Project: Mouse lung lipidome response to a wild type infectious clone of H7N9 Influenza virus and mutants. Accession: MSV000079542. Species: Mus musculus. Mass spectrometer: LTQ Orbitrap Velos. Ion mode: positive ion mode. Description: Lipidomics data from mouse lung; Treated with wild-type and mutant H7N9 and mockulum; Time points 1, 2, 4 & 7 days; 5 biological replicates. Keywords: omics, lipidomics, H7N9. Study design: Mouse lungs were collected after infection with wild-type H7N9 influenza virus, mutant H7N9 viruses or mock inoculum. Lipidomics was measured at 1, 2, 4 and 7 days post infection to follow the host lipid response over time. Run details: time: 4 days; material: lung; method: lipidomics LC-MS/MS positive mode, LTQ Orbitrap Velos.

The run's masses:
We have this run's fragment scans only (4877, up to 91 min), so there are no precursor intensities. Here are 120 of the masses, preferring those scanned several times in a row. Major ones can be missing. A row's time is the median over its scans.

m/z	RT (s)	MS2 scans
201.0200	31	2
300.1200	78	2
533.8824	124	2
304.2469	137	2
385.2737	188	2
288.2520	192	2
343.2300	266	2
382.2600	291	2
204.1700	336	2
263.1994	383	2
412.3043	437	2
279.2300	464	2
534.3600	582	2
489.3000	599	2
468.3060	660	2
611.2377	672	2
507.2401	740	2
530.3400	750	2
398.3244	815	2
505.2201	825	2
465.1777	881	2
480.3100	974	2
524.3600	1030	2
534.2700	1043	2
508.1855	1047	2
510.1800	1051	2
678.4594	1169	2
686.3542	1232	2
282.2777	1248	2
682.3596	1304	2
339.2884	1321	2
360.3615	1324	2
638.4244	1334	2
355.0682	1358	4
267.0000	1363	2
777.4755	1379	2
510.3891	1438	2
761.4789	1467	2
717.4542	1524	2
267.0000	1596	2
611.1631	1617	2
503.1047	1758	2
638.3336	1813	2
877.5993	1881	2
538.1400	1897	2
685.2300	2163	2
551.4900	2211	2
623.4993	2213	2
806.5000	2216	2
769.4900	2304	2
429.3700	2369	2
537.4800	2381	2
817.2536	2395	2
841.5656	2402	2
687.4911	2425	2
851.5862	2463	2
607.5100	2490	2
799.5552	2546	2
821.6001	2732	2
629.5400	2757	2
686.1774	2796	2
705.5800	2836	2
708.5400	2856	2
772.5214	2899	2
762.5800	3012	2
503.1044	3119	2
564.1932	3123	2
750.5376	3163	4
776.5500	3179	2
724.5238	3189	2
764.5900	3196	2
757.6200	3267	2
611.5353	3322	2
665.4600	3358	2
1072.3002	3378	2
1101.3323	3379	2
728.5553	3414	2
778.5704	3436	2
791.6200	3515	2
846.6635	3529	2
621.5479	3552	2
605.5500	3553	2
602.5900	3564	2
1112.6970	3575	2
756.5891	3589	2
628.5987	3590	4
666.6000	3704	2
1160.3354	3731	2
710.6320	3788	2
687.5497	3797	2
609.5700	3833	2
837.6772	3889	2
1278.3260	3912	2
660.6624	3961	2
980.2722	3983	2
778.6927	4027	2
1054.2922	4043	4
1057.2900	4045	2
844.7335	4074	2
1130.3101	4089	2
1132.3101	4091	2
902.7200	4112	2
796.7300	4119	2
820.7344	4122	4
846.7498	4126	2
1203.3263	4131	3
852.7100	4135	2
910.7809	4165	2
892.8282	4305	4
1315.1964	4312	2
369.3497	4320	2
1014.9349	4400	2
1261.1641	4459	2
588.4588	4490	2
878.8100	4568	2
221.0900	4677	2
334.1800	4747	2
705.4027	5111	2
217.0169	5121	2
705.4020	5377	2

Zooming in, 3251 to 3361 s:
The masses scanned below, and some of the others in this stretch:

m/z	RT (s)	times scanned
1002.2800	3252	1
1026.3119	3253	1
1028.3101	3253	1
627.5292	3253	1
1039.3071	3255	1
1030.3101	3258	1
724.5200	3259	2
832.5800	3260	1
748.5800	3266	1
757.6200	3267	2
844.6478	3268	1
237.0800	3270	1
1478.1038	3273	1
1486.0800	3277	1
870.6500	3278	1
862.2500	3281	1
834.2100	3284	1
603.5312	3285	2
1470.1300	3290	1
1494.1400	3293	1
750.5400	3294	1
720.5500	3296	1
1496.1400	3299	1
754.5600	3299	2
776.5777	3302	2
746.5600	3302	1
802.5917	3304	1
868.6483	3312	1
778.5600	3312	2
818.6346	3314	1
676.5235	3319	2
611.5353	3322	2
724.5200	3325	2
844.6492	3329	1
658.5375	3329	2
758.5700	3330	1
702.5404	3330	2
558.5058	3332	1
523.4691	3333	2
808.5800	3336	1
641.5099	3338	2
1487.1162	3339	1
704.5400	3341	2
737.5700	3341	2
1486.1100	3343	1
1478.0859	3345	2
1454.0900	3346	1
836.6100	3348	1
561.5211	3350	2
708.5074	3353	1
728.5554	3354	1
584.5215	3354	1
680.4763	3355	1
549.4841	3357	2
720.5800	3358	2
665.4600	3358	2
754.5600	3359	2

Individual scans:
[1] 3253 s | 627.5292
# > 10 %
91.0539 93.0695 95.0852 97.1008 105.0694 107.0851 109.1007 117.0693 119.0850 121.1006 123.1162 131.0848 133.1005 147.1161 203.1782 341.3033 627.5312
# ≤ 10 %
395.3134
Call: Ion formula probably C41H71O4+.
Fragment ions: 91.0539 C7H7+; 93.0695 C7H9+; 95.0852 C7H11+; 97.1008 C7H13+; 105.0694 C8H9+; 107.0851 C8H11+; 109.1007 C8H13+; 117.0693 C9H9+; 119.0850 C9H11+; 121.1006 C9H13+; 123.1162 C9H15+; 131.0848 C10H11+; 133.1005 C10H13+; 147.1161 C11H15+; 203.1782 C15H23+; 341.3033 C21H41O3+; 395.3134 C24H43O4+; 627.5312 C41H71O4+ (precursor)

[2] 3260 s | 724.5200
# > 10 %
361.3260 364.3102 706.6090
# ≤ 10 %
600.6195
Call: The ion is C41H75NO7P+. Confidence 0.98. Likely class: Glycerophospholipids. A better scan would help confirm this.

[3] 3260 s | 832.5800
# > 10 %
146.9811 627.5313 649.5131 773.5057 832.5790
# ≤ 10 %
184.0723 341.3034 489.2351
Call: Likely formula C46H84NO8P ([M+Na]+, ion C46H84NNaO8P+). Confidence 0.79. Likely class: Glycerophospholipids.
Fragment ions: 146.9811 C2H5NaO4P+; 773.5057 C43H75NaO8P+ loss of C3H9N; 832.5790 C46H84NNaO8P+ (precursor)

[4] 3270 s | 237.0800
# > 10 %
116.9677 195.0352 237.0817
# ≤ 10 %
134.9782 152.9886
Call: Likely inorganic or metal-containing ion. Confidence 0.93.

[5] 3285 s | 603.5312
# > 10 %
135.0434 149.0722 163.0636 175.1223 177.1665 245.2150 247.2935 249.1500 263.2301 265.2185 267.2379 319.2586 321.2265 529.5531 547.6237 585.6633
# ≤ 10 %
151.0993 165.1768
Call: Ion formula probably C39H71O4+. Some main peaks are unassigned, so the spectrum may be mixed.

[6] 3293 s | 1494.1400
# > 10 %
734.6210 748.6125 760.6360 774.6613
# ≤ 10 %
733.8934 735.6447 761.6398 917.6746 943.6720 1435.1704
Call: Ion formula probably C80H164N2NaO16P2+. This ion alone may not settle the call. Some main peaks are unassigned, so the spectrum may be mixed.

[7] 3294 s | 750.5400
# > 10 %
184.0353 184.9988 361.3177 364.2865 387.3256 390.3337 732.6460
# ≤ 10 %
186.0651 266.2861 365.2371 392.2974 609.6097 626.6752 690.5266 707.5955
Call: Ion formula probably C43H77NO7P+. A better scan would help confirm this. Confidence 0.69.
Fragment ions: 184.0353 C4H11NO5P+; 184.9988 C7H6O4P+; 387.3256 C26H43O2+; 390.3337 C25H44NO2+

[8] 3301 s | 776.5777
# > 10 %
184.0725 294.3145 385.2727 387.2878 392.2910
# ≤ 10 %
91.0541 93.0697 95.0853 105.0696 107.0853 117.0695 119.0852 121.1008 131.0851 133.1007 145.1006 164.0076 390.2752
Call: Small ions: 133.1007 C10H13+, 131.0851 C10H11+, 119.0852 C9H11+, 107.0853 C8H11+, 105.0696 C8H9+, 95.0853 C7H11+, 93.0697 C7H9+, 91.0541 C7H7+.

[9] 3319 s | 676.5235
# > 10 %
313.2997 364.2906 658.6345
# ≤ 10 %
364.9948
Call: The ion is C37H75NO7P+. A better scan would help confirm this.

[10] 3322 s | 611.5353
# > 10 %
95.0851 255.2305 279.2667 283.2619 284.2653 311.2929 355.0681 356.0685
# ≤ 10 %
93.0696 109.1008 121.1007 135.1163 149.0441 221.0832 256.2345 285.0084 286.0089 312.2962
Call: Small ions: 149.0441 C5H9O5+, 135.1163 C10H15+, 121.1007 C9H13+, 109.1008 C8H13+, 95.0851 C7H11+, 93.0696 C7H9+.

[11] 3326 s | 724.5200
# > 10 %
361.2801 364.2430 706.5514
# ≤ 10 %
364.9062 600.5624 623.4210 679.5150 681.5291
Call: [M+Na]+ of PE O-34:2, C39H76NO7P. This ion alone may not settle the call. Confidence 0.91.
Fragment ions: 364.2430 C19H35NNaO4+

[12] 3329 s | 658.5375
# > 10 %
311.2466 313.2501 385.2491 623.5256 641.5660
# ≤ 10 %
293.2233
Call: Ion formula probably C41H72NO5+.
Fragment ions: 313.2501 C22H33O+; 623.5256 C41H69NO3+•

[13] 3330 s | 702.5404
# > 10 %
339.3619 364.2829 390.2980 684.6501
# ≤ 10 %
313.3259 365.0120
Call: Appears at about the same time as scan 11, and the two masses fit one molecule, C39H76NO7P, as [M+Na]+ there and [M+H]+ here. So this ion is probably C39H77NO7P+.
Fragment ions: 339.3619 C23H47O+; 364.2829 C22H38NO3+

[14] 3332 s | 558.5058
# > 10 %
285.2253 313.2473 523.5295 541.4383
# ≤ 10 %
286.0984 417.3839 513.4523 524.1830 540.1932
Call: Ion formula probably C33H68NO5+. A better scan would help confirm this. Some main peaks are unassigned, so the spectrum may be mixed.

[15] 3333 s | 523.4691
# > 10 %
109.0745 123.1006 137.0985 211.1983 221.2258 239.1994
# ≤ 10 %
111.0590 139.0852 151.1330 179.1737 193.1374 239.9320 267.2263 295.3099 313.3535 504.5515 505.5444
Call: The ion is C33H63O4+. A better scan would help confirm this.

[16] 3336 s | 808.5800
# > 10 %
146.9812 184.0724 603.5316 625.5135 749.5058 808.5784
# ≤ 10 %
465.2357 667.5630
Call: Ion formula probably C44H84NNaO8P+. Confidence 0.77. Likely class: Glycerophospholipids.
Fragment ions: 146.9812 C2H5NaO4P+; 749.5058 C41H75NaO8P+ loss of C3H9N; 808.5784 C44H84NNaO8P+ (precursor)

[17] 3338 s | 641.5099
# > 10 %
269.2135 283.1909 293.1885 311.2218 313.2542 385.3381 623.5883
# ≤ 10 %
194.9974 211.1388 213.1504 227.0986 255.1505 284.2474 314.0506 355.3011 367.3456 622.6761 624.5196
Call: The ion is C41H69O5+. A better scan would help confirm this.

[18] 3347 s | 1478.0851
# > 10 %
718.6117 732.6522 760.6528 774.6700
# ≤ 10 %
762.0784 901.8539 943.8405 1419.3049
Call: Ion formula probably C82H156N2NaO14P2+. This ion alone may not settle the call. Some main peaks are unassigned, so the spectrum may be mixed.

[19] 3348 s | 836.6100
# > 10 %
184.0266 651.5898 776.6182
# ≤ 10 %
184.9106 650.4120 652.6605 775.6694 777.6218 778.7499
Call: Ion formula probably C48H87NO8P+. A better scan would help confirm this.

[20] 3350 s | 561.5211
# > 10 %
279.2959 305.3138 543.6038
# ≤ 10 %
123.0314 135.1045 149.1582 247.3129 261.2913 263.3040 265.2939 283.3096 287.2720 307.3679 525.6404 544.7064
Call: Ion formula probably C37H69O3+. A better scan would help confirm this. Some main peaks are unassigned, so the spectrum may be mixed.

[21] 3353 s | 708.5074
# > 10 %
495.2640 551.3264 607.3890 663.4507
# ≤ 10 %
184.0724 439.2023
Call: Ranked ion formulas (unconfirmed): C44H71NO4P+ 0.13. Neutral losses: C2H7N to 663.4507.

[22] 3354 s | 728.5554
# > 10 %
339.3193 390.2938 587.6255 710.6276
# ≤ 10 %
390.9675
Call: Ion formula probably C41H79NO7P+. A better scan would help confirm this.

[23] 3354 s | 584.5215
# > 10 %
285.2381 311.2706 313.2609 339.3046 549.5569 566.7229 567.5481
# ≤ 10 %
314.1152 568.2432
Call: Ion formula probably C35H70NO5+. A better scan would help confirm this. Some main peaks are unassigned, so the spectrum may be mixed.

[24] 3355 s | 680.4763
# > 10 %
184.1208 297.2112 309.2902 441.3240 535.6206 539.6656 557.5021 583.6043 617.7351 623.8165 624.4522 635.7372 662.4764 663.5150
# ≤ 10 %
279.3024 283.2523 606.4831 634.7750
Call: Ion formula probably C42H67NO4P+. This ion alone may not settle the call. Some main peaks are unassigned, so the spectrum may be mixed.

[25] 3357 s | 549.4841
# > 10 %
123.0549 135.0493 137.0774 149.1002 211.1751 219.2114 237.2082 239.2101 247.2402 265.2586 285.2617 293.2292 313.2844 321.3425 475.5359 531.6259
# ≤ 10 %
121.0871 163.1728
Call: The ion is C35H65O4+. A better scan would help confirm this. Some main peaks are unassigned, so the spectrum may be mixed.

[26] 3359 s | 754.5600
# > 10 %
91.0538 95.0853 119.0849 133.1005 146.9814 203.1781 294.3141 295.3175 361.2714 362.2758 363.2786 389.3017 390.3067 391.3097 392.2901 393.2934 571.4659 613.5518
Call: Small ions: 133.1005 C10H13+, 119.0849 C9H11+, 95.0853 C7H11+, 91.0538 C7H7+.

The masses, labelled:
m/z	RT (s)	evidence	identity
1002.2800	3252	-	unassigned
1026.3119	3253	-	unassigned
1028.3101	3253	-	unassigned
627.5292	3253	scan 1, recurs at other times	tentatively C41H71O4+ (perhaps background, or a peak's tail)
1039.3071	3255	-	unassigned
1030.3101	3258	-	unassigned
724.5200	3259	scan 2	probably C41H75NO7P+
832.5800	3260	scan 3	probably C46H84NO8P [M+Na]+
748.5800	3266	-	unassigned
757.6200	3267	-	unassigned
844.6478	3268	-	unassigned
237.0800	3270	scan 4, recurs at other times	probably an inorganic or metal-containing ion (perhaps background, or a peak's tail)
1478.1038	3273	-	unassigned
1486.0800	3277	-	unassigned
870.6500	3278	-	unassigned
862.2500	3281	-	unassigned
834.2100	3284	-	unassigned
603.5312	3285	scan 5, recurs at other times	tentatively C39H71O4+ (the spectrum may be mixed) (perhaps background, or a peak's tail)
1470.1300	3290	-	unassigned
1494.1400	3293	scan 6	tentatively C80H164N2NaO16P2+ (the spectrum may be mixed)
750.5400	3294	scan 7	tentatively C43H77NO7P+
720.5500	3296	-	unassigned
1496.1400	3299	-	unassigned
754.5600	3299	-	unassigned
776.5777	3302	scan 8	unassigned
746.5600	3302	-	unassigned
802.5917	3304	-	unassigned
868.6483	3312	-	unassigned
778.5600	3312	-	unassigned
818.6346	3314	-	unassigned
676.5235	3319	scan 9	probably C37H75NO7P+
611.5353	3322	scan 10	unassigned
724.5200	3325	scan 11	likely PE O-34:2, C39H76NO7P [M+Na]+
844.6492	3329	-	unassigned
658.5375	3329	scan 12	tentatively C41H72NO5+
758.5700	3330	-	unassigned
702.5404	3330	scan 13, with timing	probably [M+H]+ of the molecule that gives 724.5200 (likely PE O-34:2)
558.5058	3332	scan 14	tentatively C33H68NO5+ (the spectrum may be mixed)
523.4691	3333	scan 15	probably C33H63O4+
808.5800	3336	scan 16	tentatively C44H84NNaO8P+
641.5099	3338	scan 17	probably C41H69O5+
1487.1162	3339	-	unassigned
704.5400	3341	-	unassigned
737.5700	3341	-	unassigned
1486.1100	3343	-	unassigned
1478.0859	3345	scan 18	tentatively C82H156N2NaO14P2+ (the spectrum may be mixed)
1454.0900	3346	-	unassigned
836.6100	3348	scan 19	tentatively C48H87NO8P+
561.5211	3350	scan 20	tentatively C37H69O3+ (the spectrum may be mixed)
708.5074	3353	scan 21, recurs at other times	unassigned (perhaps background, or a peak's tail)
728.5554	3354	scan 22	tentatively C41H79NO7P+
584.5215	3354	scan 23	tentatively C35H70NO5+ (the spectrum may be mixed)
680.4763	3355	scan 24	tentatively C42H67NO4P+ (the spectrum may be mixed)
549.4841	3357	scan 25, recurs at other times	probably C35H65O4+ (the spectrum may be mixed) (perhaps background, or a peak's tail)
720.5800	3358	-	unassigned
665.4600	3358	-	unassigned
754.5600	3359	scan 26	unassigned

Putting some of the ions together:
- At 3325 s, 2 masses probably come from one molecule, likely PE O-34:2 (C39H76NO7P): 724.5200 [M+Na]+ and 702.5404 [M+H]+.